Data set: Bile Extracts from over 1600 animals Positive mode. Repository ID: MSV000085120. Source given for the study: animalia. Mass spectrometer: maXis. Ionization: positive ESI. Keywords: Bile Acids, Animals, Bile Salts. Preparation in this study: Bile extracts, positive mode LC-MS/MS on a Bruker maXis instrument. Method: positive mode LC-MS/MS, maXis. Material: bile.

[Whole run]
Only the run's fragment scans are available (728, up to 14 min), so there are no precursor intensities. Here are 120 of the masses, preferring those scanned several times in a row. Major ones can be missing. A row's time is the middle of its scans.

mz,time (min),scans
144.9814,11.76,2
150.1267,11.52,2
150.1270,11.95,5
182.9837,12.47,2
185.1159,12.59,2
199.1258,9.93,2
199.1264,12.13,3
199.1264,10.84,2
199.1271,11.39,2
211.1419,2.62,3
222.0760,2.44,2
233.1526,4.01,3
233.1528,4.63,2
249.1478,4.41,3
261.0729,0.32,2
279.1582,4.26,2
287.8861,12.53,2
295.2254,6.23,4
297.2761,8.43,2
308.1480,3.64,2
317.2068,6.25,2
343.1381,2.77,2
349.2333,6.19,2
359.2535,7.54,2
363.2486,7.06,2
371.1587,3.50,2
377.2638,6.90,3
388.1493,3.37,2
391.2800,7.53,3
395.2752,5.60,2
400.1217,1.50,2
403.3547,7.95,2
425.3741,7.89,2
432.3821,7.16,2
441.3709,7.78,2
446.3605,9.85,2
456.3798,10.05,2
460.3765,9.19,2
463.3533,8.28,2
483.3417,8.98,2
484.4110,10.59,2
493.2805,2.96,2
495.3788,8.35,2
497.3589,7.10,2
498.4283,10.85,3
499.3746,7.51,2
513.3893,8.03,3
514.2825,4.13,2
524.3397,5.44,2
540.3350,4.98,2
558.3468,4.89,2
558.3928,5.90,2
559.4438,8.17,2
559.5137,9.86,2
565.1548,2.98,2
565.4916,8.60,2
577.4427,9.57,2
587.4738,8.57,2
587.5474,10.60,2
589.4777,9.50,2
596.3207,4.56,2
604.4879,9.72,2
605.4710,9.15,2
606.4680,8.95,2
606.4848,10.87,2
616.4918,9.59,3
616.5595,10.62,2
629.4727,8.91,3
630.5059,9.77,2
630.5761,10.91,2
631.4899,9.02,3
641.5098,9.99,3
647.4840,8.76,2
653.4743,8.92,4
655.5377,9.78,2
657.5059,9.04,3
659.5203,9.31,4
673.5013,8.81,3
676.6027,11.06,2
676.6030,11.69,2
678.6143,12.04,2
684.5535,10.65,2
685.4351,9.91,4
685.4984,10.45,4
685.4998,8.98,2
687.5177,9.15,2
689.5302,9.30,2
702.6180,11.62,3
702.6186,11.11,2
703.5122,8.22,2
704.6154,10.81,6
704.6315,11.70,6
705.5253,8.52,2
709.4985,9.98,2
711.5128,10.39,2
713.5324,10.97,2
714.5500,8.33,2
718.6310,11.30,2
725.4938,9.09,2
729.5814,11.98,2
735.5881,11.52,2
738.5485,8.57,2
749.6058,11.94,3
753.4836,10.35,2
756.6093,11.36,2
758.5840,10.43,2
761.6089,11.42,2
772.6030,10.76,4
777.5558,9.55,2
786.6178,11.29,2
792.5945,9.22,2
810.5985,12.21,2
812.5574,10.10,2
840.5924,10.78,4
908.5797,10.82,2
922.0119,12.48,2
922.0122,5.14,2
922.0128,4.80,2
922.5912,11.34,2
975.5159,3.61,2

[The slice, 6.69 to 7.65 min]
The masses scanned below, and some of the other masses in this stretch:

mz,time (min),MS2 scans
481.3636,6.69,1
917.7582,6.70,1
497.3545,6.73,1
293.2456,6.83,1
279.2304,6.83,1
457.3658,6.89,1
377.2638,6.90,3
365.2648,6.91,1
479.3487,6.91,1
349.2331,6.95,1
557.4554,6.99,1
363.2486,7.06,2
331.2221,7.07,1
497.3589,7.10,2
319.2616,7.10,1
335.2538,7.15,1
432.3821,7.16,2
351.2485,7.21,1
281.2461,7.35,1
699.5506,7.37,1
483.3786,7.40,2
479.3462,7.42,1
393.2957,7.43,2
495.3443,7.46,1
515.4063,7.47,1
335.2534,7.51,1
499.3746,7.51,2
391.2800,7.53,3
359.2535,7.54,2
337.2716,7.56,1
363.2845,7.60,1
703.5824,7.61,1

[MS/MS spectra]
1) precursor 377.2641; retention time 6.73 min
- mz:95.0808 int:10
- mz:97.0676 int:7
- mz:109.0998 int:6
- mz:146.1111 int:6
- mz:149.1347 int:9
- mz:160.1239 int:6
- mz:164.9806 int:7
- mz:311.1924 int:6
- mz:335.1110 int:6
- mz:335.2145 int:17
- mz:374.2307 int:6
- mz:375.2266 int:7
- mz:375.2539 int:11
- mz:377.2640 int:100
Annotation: Tentative composition C23H37O4+. A better scan would help confirm this.

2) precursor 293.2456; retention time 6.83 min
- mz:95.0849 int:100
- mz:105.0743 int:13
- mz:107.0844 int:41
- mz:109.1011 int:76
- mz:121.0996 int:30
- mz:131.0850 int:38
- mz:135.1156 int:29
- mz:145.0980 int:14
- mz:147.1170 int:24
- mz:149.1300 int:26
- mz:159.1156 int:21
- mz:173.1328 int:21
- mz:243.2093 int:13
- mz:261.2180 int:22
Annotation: Composition C19H33O2+; not identified further. Confidence 1.00.
Annotated peaks:
- m/z 243.2093 C18H27+
- m/z 159.1156 C12H15+
- m/z 147.1170 C11H15+ (C8H18O2 lost)
- m/z 135.1156 C10H15+ (C9H18O2 lost)
- m/z 131.0850 C10H11+
- m/z 121.0996 C9H13+ (C10H20O2 lost)
- m/z 109.1011 C8H13+ (C11H20O2 lost)
- m/z 107.0844 C8H11+ (C11H22O2 lost)
- m/z 95.0849 C7H11+ (C12H22O2 lost)

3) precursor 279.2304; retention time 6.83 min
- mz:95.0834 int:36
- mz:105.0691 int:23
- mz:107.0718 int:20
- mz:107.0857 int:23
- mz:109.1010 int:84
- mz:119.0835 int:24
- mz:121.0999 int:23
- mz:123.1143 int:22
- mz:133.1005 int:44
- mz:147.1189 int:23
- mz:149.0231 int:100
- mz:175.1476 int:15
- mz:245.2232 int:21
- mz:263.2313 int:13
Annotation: Composition C18H31O2+; not identified further. Some main peaks are unassigned, so the spectrum may be mixed.

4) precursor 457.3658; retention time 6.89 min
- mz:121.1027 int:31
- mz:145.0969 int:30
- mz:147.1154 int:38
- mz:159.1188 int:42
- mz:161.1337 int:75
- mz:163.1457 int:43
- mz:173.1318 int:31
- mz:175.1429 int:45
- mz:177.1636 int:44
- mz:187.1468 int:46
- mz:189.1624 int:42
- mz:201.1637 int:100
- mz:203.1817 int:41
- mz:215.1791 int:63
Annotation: Ion C30H49O3+, likely [M+H]+ of C30H48O3; structure open.

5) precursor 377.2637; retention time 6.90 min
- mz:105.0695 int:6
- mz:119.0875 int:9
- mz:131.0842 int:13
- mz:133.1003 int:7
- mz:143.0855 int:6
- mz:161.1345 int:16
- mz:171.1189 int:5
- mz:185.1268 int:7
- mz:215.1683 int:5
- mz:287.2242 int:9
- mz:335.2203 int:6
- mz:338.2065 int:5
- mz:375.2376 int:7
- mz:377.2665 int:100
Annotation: Composition C21H38NaO4+; not identified further. Another ion of the same compound would help confirm this.

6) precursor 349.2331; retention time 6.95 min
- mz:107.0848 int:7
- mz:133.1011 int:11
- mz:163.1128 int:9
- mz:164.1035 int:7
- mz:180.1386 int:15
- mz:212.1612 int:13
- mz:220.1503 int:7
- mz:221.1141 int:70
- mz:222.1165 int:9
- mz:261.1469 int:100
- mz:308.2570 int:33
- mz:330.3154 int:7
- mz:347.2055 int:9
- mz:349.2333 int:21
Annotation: Ion C19H34NaO4+, likely [M+Na]+ of C19H34O4; structure open. A better scan would help confirm this. Confidence 0.73.
Annotated peaks:
- m/z 349.2333 C19H34NaO4+ (precursor)
- m/z 261.1469 C14H22NaO3+ (C5H12O lost)
- m/z 221.1141 C11H18NaO3+ (C8H16O lost)
- m/z 133.1011 C10H13+
- m/z 107.0848 C8H11+

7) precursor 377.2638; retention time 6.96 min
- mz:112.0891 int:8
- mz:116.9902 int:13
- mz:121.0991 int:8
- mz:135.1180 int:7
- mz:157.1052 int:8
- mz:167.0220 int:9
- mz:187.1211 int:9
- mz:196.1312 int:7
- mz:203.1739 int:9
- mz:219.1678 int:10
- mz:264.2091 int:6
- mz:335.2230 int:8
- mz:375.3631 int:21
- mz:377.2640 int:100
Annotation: Tentative composition C21H38NaO4+. Another ion of the same compound would help confirm this.

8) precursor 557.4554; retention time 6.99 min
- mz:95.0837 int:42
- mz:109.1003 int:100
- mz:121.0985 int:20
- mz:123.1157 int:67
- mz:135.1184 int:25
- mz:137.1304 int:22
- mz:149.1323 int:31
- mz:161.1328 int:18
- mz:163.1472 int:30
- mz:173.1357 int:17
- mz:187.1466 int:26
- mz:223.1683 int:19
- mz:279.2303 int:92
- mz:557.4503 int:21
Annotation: Composition C36H61O4+; not identified further. Confidence 1.00. Class: Fatty Acyls.
Annotated peaks:
- m/z 557.4503 C36H61O4+ (precursor)
- m/z 279.2303 C18H31O2+
- m/z 223.1683 C14H23O2+
- m/z 187.1466 C14H19+
- m/z 163.1472 C12H19+
- m/z 161.1328 C12H17+
- m/z 149.1323 C11H17+
- m/z 123.1157 C9H15+
- m/z 109.1003 C8H13+

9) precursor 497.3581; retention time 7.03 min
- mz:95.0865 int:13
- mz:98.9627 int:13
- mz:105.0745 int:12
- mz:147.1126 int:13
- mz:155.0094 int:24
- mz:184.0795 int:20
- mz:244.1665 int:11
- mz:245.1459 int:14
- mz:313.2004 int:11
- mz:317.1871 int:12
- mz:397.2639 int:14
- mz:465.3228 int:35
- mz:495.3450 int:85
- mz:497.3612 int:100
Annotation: Ranked ion formulas (unconfirmed): C27H49N2O6+, score 0.12.

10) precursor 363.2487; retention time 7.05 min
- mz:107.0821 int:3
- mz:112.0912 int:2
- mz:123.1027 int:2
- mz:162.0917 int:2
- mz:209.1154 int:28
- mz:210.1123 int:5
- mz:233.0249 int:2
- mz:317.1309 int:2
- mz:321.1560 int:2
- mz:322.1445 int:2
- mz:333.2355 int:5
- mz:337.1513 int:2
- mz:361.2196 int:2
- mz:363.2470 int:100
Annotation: Tentative composition C20H36NaO4+. Confidence 0.55.

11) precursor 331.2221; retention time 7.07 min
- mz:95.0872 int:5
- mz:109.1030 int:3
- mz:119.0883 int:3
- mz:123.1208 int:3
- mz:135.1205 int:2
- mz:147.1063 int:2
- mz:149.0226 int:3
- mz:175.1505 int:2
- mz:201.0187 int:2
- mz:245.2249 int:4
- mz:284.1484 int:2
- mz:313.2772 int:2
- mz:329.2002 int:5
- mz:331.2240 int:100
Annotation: Composition C19H32NaO3+; not identified further. Another ion of the same compound would help confirm this.

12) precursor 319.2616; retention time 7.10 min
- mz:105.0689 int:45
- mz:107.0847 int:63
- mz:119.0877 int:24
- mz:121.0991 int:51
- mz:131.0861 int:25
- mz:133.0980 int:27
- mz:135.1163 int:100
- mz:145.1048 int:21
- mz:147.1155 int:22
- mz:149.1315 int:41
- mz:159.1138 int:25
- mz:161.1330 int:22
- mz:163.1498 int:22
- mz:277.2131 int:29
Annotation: Composition C21H35O2+; not identified further. Confidence 1.00.
Annotated peaks:
- m/z 277.2131 C18H29O2+ (C3H6 lost)
- m/z 161.1330 C12H17+ (C9H18O2 lost)
- m/z 149.1315 C11H17+ (C10H18O2 lost)
- m/z 147.1155 C11H15+ (C10H20O2 lost)
- m/z 135.1163 C10H15+ (C11H20O2 lost)
- m/z 131.0861 C10H11+ (C11H24O2 lost)
- m/z 107.0847 C8H11+
- m/z 105.0689 C8H9+

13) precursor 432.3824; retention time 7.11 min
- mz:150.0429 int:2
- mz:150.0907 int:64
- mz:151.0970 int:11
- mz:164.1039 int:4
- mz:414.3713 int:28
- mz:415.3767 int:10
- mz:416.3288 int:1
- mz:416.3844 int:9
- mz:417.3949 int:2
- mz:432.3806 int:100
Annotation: Tentative composition C28H50NO2+. Confidence 0.68.
Annotated peaks:
- m/z 432.3806 C28H50NO2+ (precursor)
- m/z 414.3713 C28H48NO+ (H2O lost)
- m/z 150.0907 C9H12NO+

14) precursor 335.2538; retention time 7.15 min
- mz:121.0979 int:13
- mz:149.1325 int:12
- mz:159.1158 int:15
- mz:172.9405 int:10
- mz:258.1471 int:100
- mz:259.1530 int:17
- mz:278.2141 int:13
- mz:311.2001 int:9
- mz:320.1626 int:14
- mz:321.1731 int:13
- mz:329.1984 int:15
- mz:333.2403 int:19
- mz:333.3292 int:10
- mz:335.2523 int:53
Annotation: Tentative composition C19H36NaO3+. Another ion of the same compound would help confirm this.

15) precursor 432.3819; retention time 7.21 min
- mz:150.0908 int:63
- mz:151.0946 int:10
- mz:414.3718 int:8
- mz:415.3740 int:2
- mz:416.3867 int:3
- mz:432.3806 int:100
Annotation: Tentative composition C28H50NO2+. Confidence 0.68.
Annotated peaks:
- m/z 432.3806 C28H50NO2+ (precursor)
- m/z 414.3718 C28H48NO+ (H2O lost)
- m/z 150.0908 C9H12NO+

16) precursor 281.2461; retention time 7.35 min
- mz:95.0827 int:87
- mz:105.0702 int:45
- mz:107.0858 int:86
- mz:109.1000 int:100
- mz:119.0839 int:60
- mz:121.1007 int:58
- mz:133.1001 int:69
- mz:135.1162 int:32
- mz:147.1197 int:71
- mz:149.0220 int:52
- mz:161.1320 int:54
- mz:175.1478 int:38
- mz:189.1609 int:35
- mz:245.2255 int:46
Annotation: Ion C18H33O2+, likely [M+H]+ of C18H32O2; structure open. Confidence 0.80.
Annotated peaks:
- m/z 245.2255 C18H29+ (2 H2O lost)
- m/z 135.1162 C10H15+ (C8H18O2 lost)
- m/z 133.1001 C10H13+
- m/z 121.1007 C9H13+ (C9H20O2 lost)
- m/z 119.0839 C9H11+
- m/z 109.1000 C8H13+ (C10H20O2 lost)
- m/z 107.0858 C8H11+ (C10H22O2 lost)
- m/z 105.0702 C8H9+

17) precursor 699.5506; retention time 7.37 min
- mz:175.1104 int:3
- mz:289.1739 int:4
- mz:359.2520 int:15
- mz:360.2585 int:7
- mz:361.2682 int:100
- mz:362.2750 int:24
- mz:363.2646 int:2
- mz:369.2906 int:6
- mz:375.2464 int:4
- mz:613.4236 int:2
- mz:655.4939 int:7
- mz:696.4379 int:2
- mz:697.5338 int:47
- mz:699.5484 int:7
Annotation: Composition C42H76NaO6+; not identified further. Confidence 0.99.
Annotated peaks:
- m/z 699.5484 C42H76NaO6+ (precursor)
- m/z 655.4939 C39H68NaO6+ (C3H8 lost)
- m/z 361.2682 C21H38NaO3+
- m/z 359.2520 C21H36NaO3+

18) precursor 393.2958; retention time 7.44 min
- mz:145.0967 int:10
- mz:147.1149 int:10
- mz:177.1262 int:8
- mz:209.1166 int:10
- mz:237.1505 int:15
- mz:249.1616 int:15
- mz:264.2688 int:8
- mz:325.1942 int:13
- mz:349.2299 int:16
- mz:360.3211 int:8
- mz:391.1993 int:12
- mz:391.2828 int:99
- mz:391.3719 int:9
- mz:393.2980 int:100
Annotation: Tentative composition C24H41O4+. A better scan would help confirm this.

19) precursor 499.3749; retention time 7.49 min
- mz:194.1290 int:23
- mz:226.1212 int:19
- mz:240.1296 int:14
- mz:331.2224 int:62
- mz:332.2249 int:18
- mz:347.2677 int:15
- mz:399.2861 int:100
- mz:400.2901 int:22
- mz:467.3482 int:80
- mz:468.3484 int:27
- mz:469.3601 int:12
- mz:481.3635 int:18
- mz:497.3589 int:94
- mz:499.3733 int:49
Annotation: Mass differences fit H2O to 481.3635, CH4O to 467.3482.

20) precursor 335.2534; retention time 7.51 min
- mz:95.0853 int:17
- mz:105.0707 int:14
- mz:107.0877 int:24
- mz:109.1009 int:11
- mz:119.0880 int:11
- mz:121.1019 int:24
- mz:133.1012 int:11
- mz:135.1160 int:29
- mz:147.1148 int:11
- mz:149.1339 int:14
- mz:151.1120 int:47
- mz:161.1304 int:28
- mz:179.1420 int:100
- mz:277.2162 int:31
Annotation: Small ions: 135.1160 C10H15+, 133.1012 C10H13+, 121.1019 C9H13+, 109.1009 C8H13+, 105.0707 C8H9+, 95.0853 C7H11+.

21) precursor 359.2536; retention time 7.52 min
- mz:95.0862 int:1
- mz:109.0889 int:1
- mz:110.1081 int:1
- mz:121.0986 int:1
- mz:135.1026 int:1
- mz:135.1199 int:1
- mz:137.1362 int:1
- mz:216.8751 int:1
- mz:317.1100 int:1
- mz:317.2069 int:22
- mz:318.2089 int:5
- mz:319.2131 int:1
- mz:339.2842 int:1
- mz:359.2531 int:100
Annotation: Ion C21H36NaO3+, likely [M+Na]+ of C21H36O3; structure open. A better scan would help confirm this. Confidence 0.76.
Annotated peaks:
- m/z 359.2531 C21H36NaO3+ (precursor)
- m/z 317.2069 C18H30NaO3+ (C3H6 lost)

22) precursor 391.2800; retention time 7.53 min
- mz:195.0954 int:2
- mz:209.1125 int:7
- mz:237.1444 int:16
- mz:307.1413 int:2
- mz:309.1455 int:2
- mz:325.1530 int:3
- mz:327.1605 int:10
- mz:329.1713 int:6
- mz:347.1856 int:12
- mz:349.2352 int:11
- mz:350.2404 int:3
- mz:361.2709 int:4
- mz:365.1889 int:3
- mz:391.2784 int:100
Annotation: Tentative composition C22H40NaO4+.

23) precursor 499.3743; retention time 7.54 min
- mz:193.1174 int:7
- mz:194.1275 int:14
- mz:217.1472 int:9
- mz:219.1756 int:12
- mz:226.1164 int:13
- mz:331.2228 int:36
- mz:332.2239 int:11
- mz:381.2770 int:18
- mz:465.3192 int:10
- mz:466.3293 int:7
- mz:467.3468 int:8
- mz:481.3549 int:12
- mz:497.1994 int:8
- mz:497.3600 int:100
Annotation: Tentative composition C30H52NaO4+.

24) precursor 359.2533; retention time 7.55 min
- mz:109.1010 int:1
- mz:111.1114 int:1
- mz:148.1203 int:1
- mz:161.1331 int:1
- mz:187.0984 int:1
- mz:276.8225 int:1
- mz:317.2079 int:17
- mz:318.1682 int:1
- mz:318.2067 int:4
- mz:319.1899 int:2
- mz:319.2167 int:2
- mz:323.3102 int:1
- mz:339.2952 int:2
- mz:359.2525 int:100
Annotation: Tentative composition C21H36NaO3+. A better scan would help confirm this. Confidence 0.70.
Annotated peaks:
- m/z 359.2525 C21H36NaO3+ (precursor)
- m/z 317.2079 C18H30NaO3+ (C3H6 lost)
- m/z 161.1331 C12H17+ (C9H19NaO3 lost)
- m/z 109.1010 C8H13+

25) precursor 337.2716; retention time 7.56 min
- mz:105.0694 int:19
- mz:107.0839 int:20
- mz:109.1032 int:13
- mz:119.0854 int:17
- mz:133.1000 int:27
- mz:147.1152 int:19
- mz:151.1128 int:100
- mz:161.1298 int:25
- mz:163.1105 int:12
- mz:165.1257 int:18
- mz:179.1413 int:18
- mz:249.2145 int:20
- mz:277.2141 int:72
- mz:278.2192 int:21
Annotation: Comes out with scan 21, and the two masses fit one molecule, C21H36O3, as [M+Na]+ there and [M+H]+ here. That would make the ion C21H37O3+.
Structure candidates for C21H36O3 [M+H]+, most likely first:
- Pregnanetriol, CC(O)C1(O)CCC2C3CCC4CC(O)CCC4(C)C3CCC21C, p=0.20
- COC1(OC)CCC2(C)C(CCC3C2CCC2(C)CCCC32O)C1, p=0.09
- COC1(OC)CCC2(C)C(CCC3C4CCC(O)C4(C)CCC32)C1, p=0.04
- none of these, p=0.67
Annotated peaks:
- m/z 277.2141 C18H29O2+ (C3H8O lost)
- m/z 179.1413 C12H19O+ (C9H18O2 lost)
- m/z 165.1257 C11H17O+ (C10H20O2 lost)
- m/z 163.1105 C11H15O+ (C10H22O2 lost)
- m/z 147.1152 C11H15+ (C10H22O3 lost)
- m/z 133.1000 C10H13+
- m/z 119.0854 C9H11+
- m/z 107.0839 C8H11+
- m/z 105.0694 C8H9+

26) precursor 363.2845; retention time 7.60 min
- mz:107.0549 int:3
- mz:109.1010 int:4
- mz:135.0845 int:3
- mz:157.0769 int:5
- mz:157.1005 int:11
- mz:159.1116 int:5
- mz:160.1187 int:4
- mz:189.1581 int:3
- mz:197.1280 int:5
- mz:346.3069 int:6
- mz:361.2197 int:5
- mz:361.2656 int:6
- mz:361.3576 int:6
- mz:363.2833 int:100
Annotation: Small ions: 157.1005 C12H13+, 109.1010 C8H13+.

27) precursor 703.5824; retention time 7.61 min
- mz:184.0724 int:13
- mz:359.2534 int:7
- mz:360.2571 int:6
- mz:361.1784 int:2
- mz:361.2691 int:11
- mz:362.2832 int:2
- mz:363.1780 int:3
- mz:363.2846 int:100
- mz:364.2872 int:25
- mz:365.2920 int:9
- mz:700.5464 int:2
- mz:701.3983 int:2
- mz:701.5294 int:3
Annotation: Ranked ion formulas (unconfirmed): C39H79N2O8+, score 0.12.

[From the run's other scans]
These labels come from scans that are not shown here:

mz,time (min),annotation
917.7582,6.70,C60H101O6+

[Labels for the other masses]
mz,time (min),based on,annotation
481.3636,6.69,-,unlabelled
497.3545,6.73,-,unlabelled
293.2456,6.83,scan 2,C19H33O2+
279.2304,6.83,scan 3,probably C18H31O2+ (the spectrum may be mixed)
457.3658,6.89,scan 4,probably C30H48O3 [M+H]+
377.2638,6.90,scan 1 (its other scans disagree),tentatively C23H37O4+
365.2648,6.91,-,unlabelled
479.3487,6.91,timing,probably [M+Na]+ of the molecule that gives 457.3658 (C30H48O3)
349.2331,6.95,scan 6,probably C19H34O4 [M+Na]+
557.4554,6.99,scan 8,C36H61O4+
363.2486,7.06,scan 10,tentatively C20H36NaO4+
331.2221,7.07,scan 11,probably C19H32NaO3+
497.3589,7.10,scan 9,unlabelled
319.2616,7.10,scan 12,C21H35O2+
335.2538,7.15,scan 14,tentatively C19H36NaO3+
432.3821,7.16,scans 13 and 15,tentatively C28H50NO2+
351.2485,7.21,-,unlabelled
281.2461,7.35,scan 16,probably C18H32O2 [M+H]+
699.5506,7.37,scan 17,C42H76NaO6+
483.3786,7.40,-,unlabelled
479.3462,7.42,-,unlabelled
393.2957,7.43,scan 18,tentatively C24H41O4+
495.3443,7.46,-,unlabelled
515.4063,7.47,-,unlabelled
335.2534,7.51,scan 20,unlabelled
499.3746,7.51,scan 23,tentatively C30H52NaO4+
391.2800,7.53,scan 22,tentatively C22H40NaO4+
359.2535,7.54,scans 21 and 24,probably C21H36O3 [M+Na]+
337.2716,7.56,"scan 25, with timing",probably [M+H]+ of the molecule that gives 359.2535 (C21H36O3)
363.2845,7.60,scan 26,unlabelled
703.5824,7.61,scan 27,unlabelled

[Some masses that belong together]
- At 6.89 min, 2 masses probably come from one molecule, C30H48O3: 457.3658 [M+H]+ and 479.3487 [M+Na]+.
- At 7.54 min, 2 masses probably come from one molecule, C21H36O3: 359.2535 [M+Na]+ and 337.2716 [M+H]+.